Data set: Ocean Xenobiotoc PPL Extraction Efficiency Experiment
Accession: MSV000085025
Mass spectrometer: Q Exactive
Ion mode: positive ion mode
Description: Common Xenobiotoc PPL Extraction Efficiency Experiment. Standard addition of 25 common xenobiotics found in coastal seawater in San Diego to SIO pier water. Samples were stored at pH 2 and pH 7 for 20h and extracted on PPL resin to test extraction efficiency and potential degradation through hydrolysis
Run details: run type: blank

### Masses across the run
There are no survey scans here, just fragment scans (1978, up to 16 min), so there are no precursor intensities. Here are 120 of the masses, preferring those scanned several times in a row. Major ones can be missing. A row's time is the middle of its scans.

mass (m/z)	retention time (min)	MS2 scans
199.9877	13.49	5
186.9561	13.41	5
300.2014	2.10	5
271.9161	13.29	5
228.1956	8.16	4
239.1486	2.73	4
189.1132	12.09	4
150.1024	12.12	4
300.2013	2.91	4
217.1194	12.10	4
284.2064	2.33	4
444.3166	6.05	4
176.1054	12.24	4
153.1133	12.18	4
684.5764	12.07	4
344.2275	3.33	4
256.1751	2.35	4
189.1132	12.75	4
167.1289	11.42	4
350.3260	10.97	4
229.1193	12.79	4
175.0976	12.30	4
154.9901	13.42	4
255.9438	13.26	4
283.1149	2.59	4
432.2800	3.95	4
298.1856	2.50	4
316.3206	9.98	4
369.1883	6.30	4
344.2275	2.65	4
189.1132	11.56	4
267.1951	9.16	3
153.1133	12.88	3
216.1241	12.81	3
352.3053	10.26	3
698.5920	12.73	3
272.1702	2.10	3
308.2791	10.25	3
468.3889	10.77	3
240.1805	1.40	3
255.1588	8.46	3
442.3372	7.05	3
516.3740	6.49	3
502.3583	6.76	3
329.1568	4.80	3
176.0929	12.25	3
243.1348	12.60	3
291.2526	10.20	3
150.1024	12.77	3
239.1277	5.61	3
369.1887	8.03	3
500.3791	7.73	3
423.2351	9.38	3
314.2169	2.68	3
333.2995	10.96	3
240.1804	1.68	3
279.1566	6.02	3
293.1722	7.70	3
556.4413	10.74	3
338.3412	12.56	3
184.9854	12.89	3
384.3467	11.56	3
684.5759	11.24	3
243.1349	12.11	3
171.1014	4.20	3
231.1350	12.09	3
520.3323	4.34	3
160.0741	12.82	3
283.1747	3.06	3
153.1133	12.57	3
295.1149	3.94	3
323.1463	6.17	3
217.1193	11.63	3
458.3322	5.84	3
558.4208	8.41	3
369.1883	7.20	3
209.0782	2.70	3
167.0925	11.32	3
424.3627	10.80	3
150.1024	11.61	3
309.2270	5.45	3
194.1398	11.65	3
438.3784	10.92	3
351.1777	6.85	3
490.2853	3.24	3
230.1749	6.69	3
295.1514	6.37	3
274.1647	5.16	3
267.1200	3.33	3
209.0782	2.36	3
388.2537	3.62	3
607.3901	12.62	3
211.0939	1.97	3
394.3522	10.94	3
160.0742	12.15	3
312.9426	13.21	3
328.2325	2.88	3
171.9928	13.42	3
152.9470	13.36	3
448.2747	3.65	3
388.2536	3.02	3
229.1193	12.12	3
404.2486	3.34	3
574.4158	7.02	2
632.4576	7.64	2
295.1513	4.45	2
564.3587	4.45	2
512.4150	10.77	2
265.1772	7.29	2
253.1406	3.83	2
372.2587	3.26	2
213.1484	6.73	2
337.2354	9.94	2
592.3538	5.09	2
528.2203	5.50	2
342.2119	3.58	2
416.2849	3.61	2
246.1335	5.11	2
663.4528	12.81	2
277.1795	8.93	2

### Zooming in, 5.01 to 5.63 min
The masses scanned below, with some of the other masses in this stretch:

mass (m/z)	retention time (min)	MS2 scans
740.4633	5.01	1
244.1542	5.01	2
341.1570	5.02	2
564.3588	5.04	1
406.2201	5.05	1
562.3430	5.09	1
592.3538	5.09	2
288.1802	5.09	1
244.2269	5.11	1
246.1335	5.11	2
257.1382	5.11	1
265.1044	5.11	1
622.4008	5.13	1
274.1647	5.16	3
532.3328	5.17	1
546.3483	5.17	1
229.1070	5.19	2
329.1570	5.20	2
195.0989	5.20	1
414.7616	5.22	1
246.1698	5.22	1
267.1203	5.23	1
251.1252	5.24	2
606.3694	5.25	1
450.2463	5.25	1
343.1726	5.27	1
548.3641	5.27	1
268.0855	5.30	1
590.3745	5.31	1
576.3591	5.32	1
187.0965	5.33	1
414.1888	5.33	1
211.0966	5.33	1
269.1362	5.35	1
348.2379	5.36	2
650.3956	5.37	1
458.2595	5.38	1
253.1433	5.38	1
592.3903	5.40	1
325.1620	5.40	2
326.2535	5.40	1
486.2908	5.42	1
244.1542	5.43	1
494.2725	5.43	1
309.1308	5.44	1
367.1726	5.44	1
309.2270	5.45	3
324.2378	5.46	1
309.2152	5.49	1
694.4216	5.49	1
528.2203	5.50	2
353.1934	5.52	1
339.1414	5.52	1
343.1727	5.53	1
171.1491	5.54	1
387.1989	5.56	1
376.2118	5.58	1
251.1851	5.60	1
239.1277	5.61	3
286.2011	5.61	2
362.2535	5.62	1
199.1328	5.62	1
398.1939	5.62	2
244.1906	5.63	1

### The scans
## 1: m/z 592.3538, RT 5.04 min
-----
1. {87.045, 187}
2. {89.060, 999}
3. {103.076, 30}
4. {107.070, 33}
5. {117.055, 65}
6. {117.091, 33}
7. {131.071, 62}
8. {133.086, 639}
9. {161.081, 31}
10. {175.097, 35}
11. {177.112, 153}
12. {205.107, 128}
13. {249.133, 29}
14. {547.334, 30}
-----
Likely formula C25H50O14 ([M+NH4]+, ion C25H54NO14+). Class: Carboxylic acids and derivatives.
Peak assignments:
m/z 205.107 C9H17O5+
m/z 177.112 C8H17O4+
m/z 133.086 C6H13O3+
m/z 131.071 C6H11O3+
m/z 117.055 C5H9O3+
m/z 89.060 C4H9O2+
m/z 87.045 C4H7O2+
Ranked candidates for C25H50O14 [M+NH4]+:
O=C(O)CCOCCOCCOCCOCCOCCOCCOCCOCCOCCOCCOCCO (0.13)
O=COCCOCCOCCOCCOCCOCCOCCOCCOCCOCCOCCOCCO (in silico) (0.12)
COC(=O)COCCOCCOCCOCCOCCOCCOCCOCCOCCOCCOCCO (0.09)
not listed (0.66)

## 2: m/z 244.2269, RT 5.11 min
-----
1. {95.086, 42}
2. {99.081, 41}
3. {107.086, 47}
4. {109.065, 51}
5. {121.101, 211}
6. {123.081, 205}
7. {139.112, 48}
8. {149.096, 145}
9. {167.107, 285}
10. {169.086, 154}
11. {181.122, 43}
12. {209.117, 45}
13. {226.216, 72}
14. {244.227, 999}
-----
Tentative composition C14H30NO2+.

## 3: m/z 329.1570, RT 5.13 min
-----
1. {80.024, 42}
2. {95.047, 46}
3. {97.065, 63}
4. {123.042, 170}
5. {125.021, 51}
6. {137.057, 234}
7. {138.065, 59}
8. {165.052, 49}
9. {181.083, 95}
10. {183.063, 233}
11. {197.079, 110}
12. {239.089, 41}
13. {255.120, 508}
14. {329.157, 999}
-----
Likely formula C14H26O7 ([M+Na]+, ion C14H26NaO7+).
Peak assignments:
m/z 329.157 C14H26NaO7+ precursor
m/z 255.120 C11H20NaO5+ loss of C3H6O2
m/z 239.089 C10H16NaO5+ loss of C4H10O2
m/z 197.079 C8H14NaO4+ loss of C6H12O3
m/z 183.063 C7H12NaO4+ loss of C7H14O3
m/z 181.083 C8H14NaO3+ loss of C6H12O4
m/z 165.052 C7H10NaO3+ loss of C7H16O4
m/z 137.057 C6H10NaO2+ loss of C8H16O5
m/z 125.021 C4H6NaO3+
m/z 123.042 C5H8NaO2+
m/z 97.065 C6H9O+
m/z 95.047 C4H8NaO+

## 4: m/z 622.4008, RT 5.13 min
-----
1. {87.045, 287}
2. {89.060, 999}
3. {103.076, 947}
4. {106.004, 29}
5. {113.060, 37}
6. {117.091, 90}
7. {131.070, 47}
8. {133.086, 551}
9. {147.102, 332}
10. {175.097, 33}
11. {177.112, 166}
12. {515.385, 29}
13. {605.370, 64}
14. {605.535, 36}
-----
[M+NH4]+ of C27H56O14; best candidate, uncertain: COCCOCCOCCOCCOCCOCCOCCOCCOCCOCCOCCOCCOCCO. Class: Organooxygen compounds.
Peak assignments:
m/z 177.112 C8H17O4+
m/z 147.102 C7H15O3+
m/z 133.086 C6H13O3+
m/z 131.070 C6H11O3+
m/z 117.091 C6H13O2+
m/z 103.076 C5H11O2+
m/z 89.060 C4H9O2+
m/z 87.045 C4H7O2+
Ranked candidates for C27H56O14 [M+NH4]+:
COCCOCCOCCOCCOCCOCCOCCOCCOCCOCCOCCOCCOCCO (0.64)
not listed (0.36)

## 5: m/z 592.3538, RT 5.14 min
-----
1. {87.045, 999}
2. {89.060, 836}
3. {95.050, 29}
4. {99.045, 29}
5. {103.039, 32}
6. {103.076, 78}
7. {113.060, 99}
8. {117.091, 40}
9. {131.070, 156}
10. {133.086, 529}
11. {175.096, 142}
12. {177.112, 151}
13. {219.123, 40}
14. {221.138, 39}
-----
Likely formula C25H50O14 ([M+NH4]+, ion C25H54NO14+). Class: Carboxylic acids and derivatives.
Peak assignments:
m/z 177.112 C8H17O4+
m/z 175.096 C8H15O4+
m/z 133.086 C6H13O3+
m/z 131.070 C6H11O3+
m/z 113.060 C6H9O2+
m/z 103.076 C5H11O2+
m/z 89.060 C4H9O2+
m/z 87.045 C4H7O2+
Ranked candidates for C25H50O14 [M+NH4]+:
O=C(O)CCOCCOCCOCCOCCOCCOCCOCCOCCOCCOCCOCCO (0.13)
O=COCCOCCOCCOCCOCCOCCOCCOCCOCCOCCOCCOCCO (in silico) (0.12)
COC(=O)COCCOCCOCCOCCOCCOCCOCCOCCOCCOCCOCCO (0.09)
not listed (0.66)

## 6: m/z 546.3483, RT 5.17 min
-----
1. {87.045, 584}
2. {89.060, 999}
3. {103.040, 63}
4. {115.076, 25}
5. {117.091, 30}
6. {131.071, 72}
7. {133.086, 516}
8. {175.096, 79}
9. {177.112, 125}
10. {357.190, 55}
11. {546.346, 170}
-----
Likely formula C24H48O12 ([M+NH4]+, ion C24H52NO12+). Class: Organooxygen compounds.
Peak assignments:
m/z 546.346 C24H52NO12+ precursor
m/z 177.112 C8H17O4+
m/z 175.096 C8H15O4+
m/z 133.086 C6H13O3+
m/z 131.071 C6H11O3+
m/z 103.040 C4H7O3+
m/z 89.060 C4H9O2+
m/z 87.045 C4H7O2+
Ranked candidates:
C=COCCOCCOCCOCCOCCOCCOCCOCCOCCOCCOCCO as [M+NH4]+ (0.32)
C1COCCOCCOCCOCCOCCOCCOCCOCCOCCOCCOCCO1 as [M+NH4]+ (0.07)
NCCOCCOCCOCCOCCOCCOCCOCCOCCOCCOCCOCCO as [M+H]+ (0.05)
C=CCOCC(O)COCCOCCOCCOCCOCCOCCOCCOCCOCCO as [M+NH4]+ (in silico) (0.03)
not listed (0.53)

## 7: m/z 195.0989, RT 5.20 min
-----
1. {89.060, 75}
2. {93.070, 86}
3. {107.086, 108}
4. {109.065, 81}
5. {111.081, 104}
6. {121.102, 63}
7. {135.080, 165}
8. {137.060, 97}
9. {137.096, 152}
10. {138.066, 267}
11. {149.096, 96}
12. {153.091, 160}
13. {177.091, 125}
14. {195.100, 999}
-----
Tentative composition C9H16NaO3+. The call may need more than this one scan.
Peak assignments:
m/z 195.100 C9H16NaO3+ precursor
m/z 153.091 C9H13O2+
m/z 137.096 C9H13O+
m/z 135.080 C9H11O+
m/z 121.102 C9H13+
m/z 111.081 C7H11O+ loss of C2H5NaO2
m/z 109.065 C7H9O+
m/z 107.086 C8H11+
m/z 93.070 C7H9+
m/z 89.060 C4H9O2+ loss of C5H7NaO

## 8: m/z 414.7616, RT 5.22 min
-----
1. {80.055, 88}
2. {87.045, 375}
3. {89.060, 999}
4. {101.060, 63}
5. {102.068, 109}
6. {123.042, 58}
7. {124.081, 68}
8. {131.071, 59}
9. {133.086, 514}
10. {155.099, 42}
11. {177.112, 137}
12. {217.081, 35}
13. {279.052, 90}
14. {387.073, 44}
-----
Fragments with one fitting formula: 133.086 C6H13O3+, 131.071 C6H11O3+, 101.060 C5H9O2+, 89.060 C4H9O2+, 87.045 C4H7O2+. Commonly read as 133.086 (polyethylene glycol unit), 89.060 (polyethylene glycol unit), though other structures fit.

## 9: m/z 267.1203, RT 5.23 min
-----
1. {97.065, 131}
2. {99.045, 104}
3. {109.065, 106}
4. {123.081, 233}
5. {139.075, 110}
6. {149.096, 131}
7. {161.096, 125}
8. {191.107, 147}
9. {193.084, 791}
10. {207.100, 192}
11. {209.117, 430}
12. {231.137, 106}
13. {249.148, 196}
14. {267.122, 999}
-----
Tentative composition C12H20NaO5+.
Peak assignments:
m/z 267.122 C12H20NaO5+ precursor
m/z 209.117 C12H17O3+
m/z 207.100 C10H16NaO3+ loss of C2H4O2
m/z 193.084 C9H14NaO3+ loss of C3H6O2
m/z 191.107 C12H15O2+
m/z 161.096 C11H13O+
m/z 149.096 C10H13O+
m/z 139.075 C8H11O2+ loss of C4H9NaO3
m/z 109.065 C7H9O+ loss of C5H11NaO4
m/z 99.045 C5H7O2+ loss of C7H13NaO3
m/z 97.065 C6H9O+ loss of C6H11NaO4

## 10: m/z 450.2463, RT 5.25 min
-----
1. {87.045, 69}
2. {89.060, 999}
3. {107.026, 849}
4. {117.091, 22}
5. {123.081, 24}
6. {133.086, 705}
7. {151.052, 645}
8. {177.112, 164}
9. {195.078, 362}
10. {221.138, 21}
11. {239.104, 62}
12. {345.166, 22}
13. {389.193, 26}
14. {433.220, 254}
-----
[M+NH4]+ of C18H37ClO9, probably OCCOCCOCCOCCOCCOCCOCCOCCOCCCl.
Peak assignments:
m/z 433.220 C18H38ClO9+ loss of NH3
m/z 239.104 C10H20ClO4+
m/z 195.078 C8H16ClO3+
m/z 177.112 C8H17O4+
m/z 151.052 C6H12ClO2+
m/z 133.086 C6H13O3+
m/z 107.026 C4H8ClO+
m/z 89.060 C4H9O2+
m/z 87.045 C4H7O2+
Ranked candidates for C18H37ClO9 [M+NH4]+:
OCCOCCOCCOCCOCCOCCOCCOCCOCCCl (0.77)
not listed (0.23)

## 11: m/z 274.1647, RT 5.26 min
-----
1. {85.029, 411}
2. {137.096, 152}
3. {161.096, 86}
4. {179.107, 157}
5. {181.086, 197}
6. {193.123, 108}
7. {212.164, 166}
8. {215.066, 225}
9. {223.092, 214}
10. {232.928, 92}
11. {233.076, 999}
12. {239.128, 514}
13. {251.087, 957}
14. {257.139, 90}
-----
Tentative composition C13H24NO5+. Some main peaks are unassigned, so the spectrum may be mixed.

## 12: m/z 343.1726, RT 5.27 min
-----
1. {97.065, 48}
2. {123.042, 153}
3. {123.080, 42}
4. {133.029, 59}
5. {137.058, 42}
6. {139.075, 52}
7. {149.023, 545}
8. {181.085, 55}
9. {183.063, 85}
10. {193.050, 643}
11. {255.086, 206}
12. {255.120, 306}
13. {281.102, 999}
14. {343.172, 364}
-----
Ion formula C15H28NaO7+; adduct and structure open. Another ion of the same compound would help confirm this.

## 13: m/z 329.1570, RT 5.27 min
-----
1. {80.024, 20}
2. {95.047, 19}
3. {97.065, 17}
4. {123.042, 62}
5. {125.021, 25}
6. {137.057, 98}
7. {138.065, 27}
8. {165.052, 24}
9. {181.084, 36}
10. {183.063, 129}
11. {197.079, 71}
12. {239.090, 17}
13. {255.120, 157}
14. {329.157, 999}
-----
Likely formula C14H26O7 ([M+Na]+, ion C14H26NaO7+).
Peak assignments:
m/z 329.157 C14H26NaO7+ precursor
m/z 255.120 C11H20NaO5+ loss of C3H6O2
m/z 239.090 C10H16NaO5+ loss of C4H10O2
m/z 197.079 C8H14NaO4+ loss of C6H12O3
m/z 183.063 C7H12NaO4+ loss of C7H14O3
m/z 181.084 C8H14NaO3+ loss of C6H12O4
m/z 165.052 C7H10NaO3+ loss of C7H16O4
m/z 137.057 C6H10NaO2+ loss of C8H16O5
m/z 125.021 C4H6NaO3+
m/z 123.042 C5H8NaO2+
m/z 97.065 C6H9O+
m/z 95.047 C4H8NaO+

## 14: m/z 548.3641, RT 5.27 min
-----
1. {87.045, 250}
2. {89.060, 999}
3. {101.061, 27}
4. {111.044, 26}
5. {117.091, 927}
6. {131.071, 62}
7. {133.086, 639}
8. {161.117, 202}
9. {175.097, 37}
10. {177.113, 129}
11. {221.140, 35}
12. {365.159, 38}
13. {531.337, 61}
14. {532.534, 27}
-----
Best formula C24H50O12 as [M+NH4]+; not identified further.
Peak assignments:
m/z 177.113 C8H17O4+
m/z 161.117 C8H17O3+
m/z 133.086 C6H13O3+
m/z 131.071 C6H11O3+
m/z 117.091 C6H13O2+
m/z 89.060 C4H9O2+
m/z 87.045 C4H7O2+

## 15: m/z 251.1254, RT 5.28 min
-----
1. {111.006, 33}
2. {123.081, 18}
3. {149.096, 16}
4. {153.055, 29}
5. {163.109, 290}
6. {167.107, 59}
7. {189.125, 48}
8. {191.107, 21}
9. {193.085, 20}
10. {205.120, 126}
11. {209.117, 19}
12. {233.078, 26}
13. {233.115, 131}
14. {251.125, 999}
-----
Likely formula C12H20O4 ([M+Na]+, ion C12H20NaO4+).
Peak assignments:
m/z 251.125 C12H20NaO4+ precursor
m/z 233.115 C12H18NaO3+ loss of H2O
m/z 209.117 C12H17O3+
m/z 205.120 C11H18NaO2+ loss of CH2O2
m/z 193.085 C9H14NaO3+ loss of C3H6O
m/z 191.107 C12H15O2+
m/z 189.125 C11H18NaO+ loss of CH2O3
m/z 167.107 C10H15O2+ loss of C2H5NaO2
m/z 163.109 C9H16NaO+ loss of C3H4O3
m/z 153.055 C8H9O3+
m/z 149.096 C10H13O+
m/z 111.006 C3H4NaO3+ loss of C9H16O

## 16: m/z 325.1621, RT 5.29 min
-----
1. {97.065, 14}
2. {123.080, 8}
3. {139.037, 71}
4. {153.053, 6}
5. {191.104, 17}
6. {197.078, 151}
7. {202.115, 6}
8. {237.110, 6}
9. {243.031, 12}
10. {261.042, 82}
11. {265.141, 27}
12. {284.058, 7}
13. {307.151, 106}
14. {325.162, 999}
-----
Likely formula C15H26O6 ([M+Na]+, ion C15H26NaO6+).
Peak assignments:
m/z 325.162 C15H26NaO6+ precursor
m/z 307.151 C15H24NaO5+ loss of H2O
m/z 197.078 C8H14NaO4+ loss of C7H12O2
m/z 191.104 C10H16NaO2+ loss of C5H10O4
m/z 139.037 C5H8NaO3+ loss of C10H18O3
m/z 97.065 C6H9O+

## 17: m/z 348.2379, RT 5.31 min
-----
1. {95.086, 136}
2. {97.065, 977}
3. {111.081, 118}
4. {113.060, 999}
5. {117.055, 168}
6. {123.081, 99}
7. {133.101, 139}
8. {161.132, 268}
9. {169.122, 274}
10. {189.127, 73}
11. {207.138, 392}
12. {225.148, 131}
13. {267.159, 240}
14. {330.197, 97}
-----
Likely formula C17H30O6 ([M+NH4]+, ion C17H34NO6+).
Peak assignments:
m/z 267.159 C15H23O4+
m/z 189.127 C13H17O+
m/z 169.122 C10H17O2+ loss of C7H17NO4
m/z 161.132 C12H17+
m/z 133.101 C10H13+
m/z 117.055 C5H9O3+
m/z 113.060 C6H9O2+
m/z 111.081 C7H11O+
m/z 97.065 C6H9O+
m/z 95.086 C7H11+

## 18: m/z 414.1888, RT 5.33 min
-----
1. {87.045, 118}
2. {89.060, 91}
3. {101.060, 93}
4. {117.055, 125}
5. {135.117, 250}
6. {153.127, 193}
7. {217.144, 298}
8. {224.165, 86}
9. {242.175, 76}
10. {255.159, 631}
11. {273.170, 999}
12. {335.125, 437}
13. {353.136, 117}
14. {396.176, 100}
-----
Formula candidates: C16H33NO9P+ 0.74; C21H29NNaO6+ 0.25. The first would be C16H32NO9P as [M+H]+. If C16H33NO9P+: assigned ions: 335.125 C14H24O7P+, 273.170 C14H25O5+, 255.159 C14H23O4+, 242.175 C13H24NO3+, 224.165 C13H22NO2+, 217.144 C11H21O4+, 153.127 C10H17O+, 135.117 C10H15+, 117.055 C5H9O3+, 101.060 C5H9O2+, 89.060 C4H9O2+, 87.045 C4H7O2+.

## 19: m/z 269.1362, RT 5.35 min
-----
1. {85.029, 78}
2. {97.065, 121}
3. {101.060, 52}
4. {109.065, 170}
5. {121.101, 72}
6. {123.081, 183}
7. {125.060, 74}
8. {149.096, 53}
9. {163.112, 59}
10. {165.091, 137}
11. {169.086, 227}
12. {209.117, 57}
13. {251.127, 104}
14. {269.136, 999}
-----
Tentative composition C12H22NaO5+. Another ion of the same compound would help confirm this.
Peak assignments:
m/z 269.136 C12H22NaO5+ precursor
m/z 209.117 C12H17O3+
m/z 169.086 C9H13O3+
m/z 165.091 C10H13O2+
m/z 163.112 C11H15O+
m/z 149.096 C10H13O+
m/z 125.060 C7H9O2+
m/z 121.101 C9H13+
m/z 109.065 C7H9O+
m/z 101.060 C5H9O2+ loss of C7H13NaO3
m/z 97.065 C6H9O+ loss of C6H13NaO4
m/z 85.029 C4H5O2+ loss of C8H17NaO3

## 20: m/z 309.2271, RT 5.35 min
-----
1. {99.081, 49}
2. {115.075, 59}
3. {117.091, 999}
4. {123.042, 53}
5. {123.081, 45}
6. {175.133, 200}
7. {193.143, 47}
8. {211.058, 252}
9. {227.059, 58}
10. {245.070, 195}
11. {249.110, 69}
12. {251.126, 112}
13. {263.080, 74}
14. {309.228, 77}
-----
Likely formula C15H32O6 ([M+H]+, ion C15H33O6+). A better scan would help confirm this.
Peak assignments:
m/z 309.228 C15H33O6+ precursor
m/z 193.143 C9H21O4+ loss of C6H12O2
m/z 175.133 C9H19O3+ loss of C6H14O3
m/z 117.091 C6H13O2+ loss of C9H20O4
m/z 115.075 C6H11O2+
m/z 99.081 C6H11O+

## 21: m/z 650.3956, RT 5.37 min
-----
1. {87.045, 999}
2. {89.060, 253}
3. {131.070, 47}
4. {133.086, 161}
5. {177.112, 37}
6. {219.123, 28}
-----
[M+NH4]+ of C28H56O15, probably CC(=O)OCCOCCOCCOCCOCCOCCOCCOCCOCCOCCOCCOCCOCCO.
Peak assignments:
m/z 133.086 C6H13O3+
m/z 131.070 C6H11O3+
m/z 89.060 C4H9O2+
m/z 87.045 C4H7O2+
Ranked candidates for C28H56O15 [M+NH4]+:
CC(=O)OCCOCCOCCOCCOCCOCCOCCOCCOCCOCCOCCOCCOCCO (0.75)
not listed (0.25)

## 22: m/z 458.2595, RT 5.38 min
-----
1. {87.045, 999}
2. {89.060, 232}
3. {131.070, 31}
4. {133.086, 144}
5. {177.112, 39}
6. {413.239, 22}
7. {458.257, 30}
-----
Likely formula C19H36O11 ([M+NH4]+, ion C19H40NO11+). Class: Carboxylic acids and derivatives.
Peak assignments:
m/z 458.257 C19H40NO11+ precursor
m/z 133.086 C6H13O3+
m/z 89.060 C4H9O2+
m/z 87.045 C4H7O2+

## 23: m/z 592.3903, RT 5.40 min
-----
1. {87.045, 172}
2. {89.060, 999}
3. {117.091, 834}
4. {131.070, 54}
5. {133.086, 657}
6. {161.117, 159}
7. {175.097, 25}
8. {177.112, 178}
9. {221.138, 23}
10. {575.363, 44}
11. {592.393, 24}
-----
[M+NH4]+ of C26H54O13; best candidate, uncertain: CCOCCOCCOCCOCCOCCOCCOCCOCCOCCOCCOCCOCCO.
Peak assignments:
m/z 592.393 C26H58NO13+ precursor
m/z 575.363 C26H55O13+ loss of NH3
m/z 177.112 C8H17O4+
m/z 161.117 C8H17O3+
m/z 133.086 C6H13O3+
m/z 131.070 C6H11O3+
m/z 117.091 C6H13O2+
m/z 89.060 C4H9O2+
m/z 87.045 C4H7O2+
Ranked candidates for C26H54O13 [M+NH4]+:
CCOCCOCCOCCOCCOCCOCCOCCOCCOCCOCCOCCOCCO (0.60)
not listed (0.40)

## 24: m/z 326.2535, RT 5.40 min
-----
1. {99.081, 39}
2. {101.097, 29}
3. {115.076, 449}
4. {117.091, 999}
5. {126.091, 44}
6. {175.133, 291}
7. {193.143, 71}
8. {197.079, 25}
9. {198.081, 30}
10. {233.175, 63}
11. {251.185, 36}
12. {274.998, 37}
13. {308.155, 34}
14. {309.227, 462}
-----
Comes out with scan 20, and together they fit one molecule, C15H32O6, as [M+H]+ there and [M+NH4]+ here. [M+NH4]+ of C15H32O6; a weak lead is PPG (5), CC(O)COC(C)COC(C)COC(C)COC(C)CO or something close to it. Class: Organooxygen compounds.
Peak assignments:
m/z 233.175 C12H25O4+
m/z 193.143 C9H21O4+ loss of C6H15NO2
m/z 175.133 C9H19O3+
m/z 117.091 C6H13O2+
m/z 115.076 C6H11O2+
Ranked candidates for C15H32O6 [M+NH4]+:
PPG (5), CC(O)COC(C)COC(C)COC(C)COC(C)CO (0.33)
OCCCOCCCOCCCOCCCOCCCO (0.22)
CC(O)COCC(C)OCC(C)OCC(C)OCC(C)O (in silico) (0.06)
CC(O)COC(C)COCC(C)OCC(C)OCC(C)O (0.04)
CC(O)COCC(C)OC(C)COCC(C)OC(C)CO (0.03)
not listed (0.32)

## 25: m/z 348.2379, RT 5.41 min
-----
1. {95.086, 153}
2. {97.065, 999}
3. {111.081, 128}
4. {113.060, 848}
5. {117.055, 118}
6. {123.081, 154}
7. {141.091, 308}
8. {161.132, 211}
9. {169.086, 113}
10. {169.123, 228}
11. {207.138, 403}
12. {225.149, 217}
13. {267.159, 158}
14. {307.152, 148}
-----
Likely formula C17H30O6 ([M+NH4]+, ion C17H34NO6+).
Peak assignments:
m/z 267.159 C15H23O4+
m/z 169.123 C10H17O2+ loss of C7H17NO4
m/z 169.086 C9H13O3+
m/z 161.132 C12H17+
m/z 141.091 C8H13O2+
m/z 117.055 C5H9O3+
m/z 113.060 C6H9O2+
m/z 111.081 C7H11O+
m/z 97.065 C6H9O+
m/z 95.086 C7H11+

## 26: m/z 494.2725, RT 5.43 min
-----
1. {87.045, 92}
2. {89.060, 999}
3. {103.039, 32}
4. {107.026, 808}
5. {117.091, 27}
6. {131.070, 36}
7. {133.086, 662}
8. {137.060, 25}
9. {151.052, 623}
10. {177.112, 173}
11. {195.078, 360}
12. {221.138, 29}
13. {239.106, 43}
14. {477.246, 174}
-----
[M+NH4]+ of C20H41ClO10; best candidate, uncertain: OCCOCCOCCOCCOCCOCCOCCOCCOCCOCCCl. Class: Organooxygen compounds.
Peak assignments:
m/z 477.246 C20H42ClO10+ loss of NH3
m/z 239.106 C10H20ClO4+
m/z 195.078 C8H16ClO3+
m/z 177.112 C8H17O4+
m/z 151.052 C6H12ClO2+
m/z 133.086 C6H13O3+
m/z 107.026 C4H8ClO+
m/z 89.060 C4H9O2+
m/z 87.045 C4H7O2+
Ranked candidates for C20H41ClO10 [M+NH4]+:
OCCOCCOCCOCCOCCOCCOCCOCCOCCOCCCl (0.67)
not listed (0.33)

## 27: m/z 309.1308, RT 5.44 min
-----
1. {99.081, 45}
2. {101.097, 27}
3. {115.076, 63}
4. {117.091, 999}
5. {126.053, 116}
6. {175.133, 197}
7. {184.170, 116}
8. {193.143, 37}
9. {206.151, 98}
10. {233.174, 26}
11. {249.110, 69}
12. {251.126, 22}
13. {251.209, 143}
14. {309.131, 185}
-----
Likely formula C14H22O6 ([M+Na]+, ion C14H22NaO6+).
Peak assignments:
m/z 309.131 C14H22NaO6+ precursor
m/z 249.110 C12H18NaO4+ loss of C2H4O2
m/z 175.133 C9H19O3+ loss of C5H3NaO3
m/z 117.091 C6H13O2+ loss of C8H9NaO4
m/z 115.076 C6H11O2+ loss of C8H11NaO4
m/z 99.081 C6H11O+

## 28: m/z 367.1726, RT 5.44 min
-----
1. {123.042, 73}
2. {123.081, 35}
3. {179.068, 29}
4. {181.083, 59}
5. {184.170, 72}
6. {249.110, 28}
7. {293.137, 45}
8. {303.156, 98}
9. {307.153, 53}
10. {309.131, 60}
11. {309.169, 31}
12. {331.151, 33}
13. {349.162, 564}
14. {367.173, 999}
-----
Tentative composition C17H28NaO7+.
Peak assignments:
m/z 367.173 C17H28NaO7+ precursor
m/z 349.162 C17H26NaO6+ loss of H2O
m/z 309.169 C15H26NaO5+ loss of C2H2O2
m/z 309.131 C14H22NaO6+ loss of C3H6O
m/z 307.153 C15H24NaO5+ loss of C2H4O2
m/z 303.156 C16H24NaO4+ loss of CH2O2 + H2O
m/z 293.137 C14H22NaO5+ loss of C3H6O2
m/z 249.110 C12H18NaO4+ loss of C5H10O3
m/z 181.083 C8H14NaO3+ loss of C9H14O4
m/z 179.068 C8H12NaO3+ loss of C9H16O4
m/z 123.042 C5H8NaO2+

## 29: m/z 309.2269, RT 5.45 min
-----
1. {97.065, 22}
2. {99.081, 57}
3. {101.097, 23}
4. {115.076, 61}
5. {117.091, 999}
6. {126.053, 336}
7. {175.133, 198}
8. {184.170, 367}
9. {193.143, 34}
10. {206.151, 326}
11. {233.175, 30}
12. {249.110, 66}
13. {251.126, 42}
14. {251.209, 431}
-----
Appears at about the same time as scan 24, and the two masses fit one molecule, C15H32O6, as [M+NH4]+ there and [M+H]+ here. So this ion is probably C15H33O6+.
Peak assignments:
m/z 175.133 C9H19O3+ loss of C6H14O3
m/z 117.091 C6H13O2+ loss of C9H20O4
m/z 115.076 C6H11O2+
m/z 99.081 C6H11O+
Ranked candidates for C15H32O6 [M+H]+:
OCCCOCCCOCCCOCCCOCCCO (0.09)
PPG (5), CC(O)COC(C)COC(C)COC(C)COC(C)CO (0.04)
not listed (0.87)

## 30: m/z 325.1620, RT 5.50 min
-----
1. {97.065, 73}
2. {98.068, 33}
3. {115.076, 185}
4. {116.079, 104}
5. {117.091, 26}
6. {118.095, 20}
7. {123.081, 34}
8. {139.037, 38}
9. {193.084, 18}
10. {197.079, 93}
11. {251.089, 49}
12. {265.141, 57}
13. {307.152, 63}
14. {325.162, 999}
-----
Likely formula C15H26O6 ([M+Na]+, ion C15H26NaO6+).
Peak assignments:
m/z 325.162 C15H26NaO6+ precursor
m/z 307.152 C15H24NaO5+ loss of H2O
m/z 265.141 C13H22NaO4+ loss of C2H4O2
m/z 251.089 C11H16NaO5+ loss of C4H10O
m/z 197.079 C8H14NaO4+ loss of C7H12O2
m/z 193.084 C9H14NaO3+ loss of C6H12O3
m/z 139.037 C5H8NaO3+ loss of C10H18O3
m/z 117.091 C6H13O2+
m/z 115.076 C6H11O2+
m/z 97.065 C6H9O+

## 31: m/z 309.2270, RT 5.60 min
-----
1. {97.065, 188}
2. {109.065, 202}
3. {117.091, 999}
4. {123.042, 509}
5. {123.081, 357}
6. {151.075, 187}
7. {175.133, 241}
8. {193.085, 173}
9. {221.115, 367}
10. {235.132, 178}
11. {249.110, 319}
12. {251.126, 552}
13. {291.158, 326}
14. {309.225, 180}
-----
Appears at about the same time as scan 24, and together they fit one molecule, C15H32O6, as [M+NH4]+ there and [M+H]+ here. The ion is then C15H33O6+.

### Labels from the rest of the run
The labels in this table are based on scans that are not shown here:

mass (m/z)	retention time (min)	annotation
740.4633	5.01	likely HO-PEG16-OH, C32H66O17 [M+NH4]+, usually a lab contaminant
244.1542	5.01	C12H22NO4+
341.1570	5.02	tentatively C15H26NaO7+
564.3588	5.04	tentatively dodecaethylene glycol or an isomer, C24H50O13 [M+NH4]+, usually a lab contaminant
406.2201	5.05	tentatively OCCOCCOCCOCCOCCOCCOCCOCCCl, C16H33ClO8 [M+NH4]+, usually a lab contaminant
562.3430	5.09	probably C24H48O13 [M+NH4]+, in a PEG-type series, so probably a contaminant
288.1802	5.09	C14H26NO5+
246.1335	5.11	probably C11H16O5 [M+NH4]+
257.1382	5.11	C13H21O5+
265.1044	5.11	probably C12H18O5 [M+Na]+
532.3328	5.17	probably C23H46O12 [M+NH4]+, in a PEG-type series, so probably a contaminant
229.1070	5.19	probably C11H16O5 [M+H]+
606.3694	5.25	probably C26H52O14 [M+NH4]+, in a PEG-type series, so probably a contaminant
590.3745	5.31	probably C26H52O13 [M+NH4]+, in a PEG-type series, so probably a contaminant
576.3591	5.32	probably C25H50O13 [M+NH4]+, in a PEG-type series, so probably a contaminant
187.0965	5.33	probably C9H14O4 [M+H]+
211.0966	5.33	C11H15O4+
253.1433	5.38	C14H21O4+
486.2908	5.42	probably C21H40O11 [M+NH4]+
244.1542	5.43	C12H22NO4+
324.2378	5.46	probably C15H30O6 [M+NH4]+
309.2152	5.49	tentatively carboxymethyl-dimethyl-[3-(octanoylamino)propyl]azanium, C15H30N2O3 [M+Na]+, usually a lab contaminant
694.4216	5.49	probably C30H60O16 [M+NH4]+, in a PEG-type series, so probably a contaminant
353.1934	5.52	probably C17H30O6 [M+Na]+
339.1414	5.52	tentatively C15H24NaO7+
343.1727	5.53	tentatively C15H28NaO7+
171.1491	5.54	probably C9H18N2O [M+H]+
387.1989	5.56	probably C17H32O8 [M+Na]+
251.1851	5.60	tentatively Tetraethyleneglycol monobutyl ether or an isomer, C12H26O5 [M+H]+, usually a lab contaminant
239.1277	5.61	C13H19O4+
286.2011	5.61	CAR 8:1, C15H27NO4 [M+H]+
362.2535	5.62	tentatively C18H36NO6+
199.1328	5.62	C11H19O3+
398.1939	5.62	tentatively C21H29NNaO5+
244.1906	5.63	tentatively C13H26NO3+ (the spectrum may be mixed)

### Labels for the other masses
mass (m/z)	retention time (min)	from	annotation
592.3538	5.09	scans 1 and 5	probably C25H50O14 [M+NH4]+, in a PEG-type series, so probably a contaminant
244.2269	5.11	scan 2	tentatively C14H30NO2+
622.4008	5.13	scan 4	tentatively COCCOCCOCCOCCOCCOCCOCCOCCOCCOCCOCCOCCOCCO, C27H56O14 [M+NH4]+, usually a lab contaminant
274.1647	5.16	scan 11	tentatively C13H24NO5+ (the spectrum may be mixed)
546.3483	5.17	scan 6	probably C24H48O12 [M+NH4]+, in a PEG-type series, so probably a contaminant
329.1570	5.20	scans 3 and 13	probably C14H26O7 [M+Na]+
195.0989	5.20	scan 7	tentatively C9H16NaO3+
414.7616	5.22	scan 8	not assigned
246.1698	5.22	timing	probably [M+NH4]+ of the molecule that gives 251.1252 (C12H20O4)
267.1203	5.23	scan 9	tentatively C12H20NaO5+
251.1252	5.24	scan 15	probably C12H20O4 [M+Na]+
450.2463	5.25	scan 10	likely OCCOCCOCCOCCOCCOCCOCCOCCOCCCl, C18H37ClO9 [M+NH4]+, usually a lab contaminant
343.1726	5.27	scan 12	probably C15H28NaO7+
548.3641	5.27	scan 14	probably C24H50O12 [M+NH4]+
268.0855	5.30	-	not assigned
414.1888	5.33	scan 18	not assigned
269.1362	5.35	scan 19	tentatively C12H22NaO5+
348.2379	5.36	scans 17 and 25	probably C17H30O6 [M+NH4]+
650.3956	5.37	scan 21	likely CC(=O)OCCOCCOCCOCCOCCOCCOCCOCCOCCOCCOCCOCCOCCO, C28H56O15 [M+NH4]+, usually a lab contaminant
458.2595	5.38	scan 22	probably C19H36O11 [M+NH4]+
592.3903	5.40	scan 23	tentatively CCOCCOCCOCCOCCOCCOCCOCCOCCOCCOCCOCCOCCO, C26H54O13 [M+NH4]+, usually a lab contaminant
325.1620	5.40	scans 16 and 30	probably C15H26O6 [M+Na]+
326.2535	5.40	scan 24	tentatively PPG (5) or an isomer, C15H32O6 [M+NH4]+, usually a lab contaminant
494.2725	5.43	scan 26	tentatively OCCOCCOCCOCCOCCOCCOCCOCCOCCOCCCl, C20H41ClO10 [M+NH4]+, usually a lab contaminant
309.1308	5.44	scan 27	probably C14H22O6 [M+Na]+
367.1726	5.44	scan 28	tentatively C17H28NaO7+
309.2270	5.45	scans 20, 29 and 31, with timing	probably [M+H]+ of the molecule that gives 326.2535 (tentatively PPG (5) or an isomer), usually a lab contaminant
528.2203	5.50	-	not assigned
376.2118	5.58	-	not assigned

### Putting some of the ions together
- At 5.24 min, 2 masses probably come from one molecule, C12H20O4: 251.1252 [M+Na]+ and 246.1698 [M+NH4]+.
- At 5.40 min, 2 masses probably come from one molecule, tentatively PPG (5) or an isomer (C15H32O6), usually a lab contaminant: 326.2535 [M+NH4]+ and 309.2270 [M+H]+.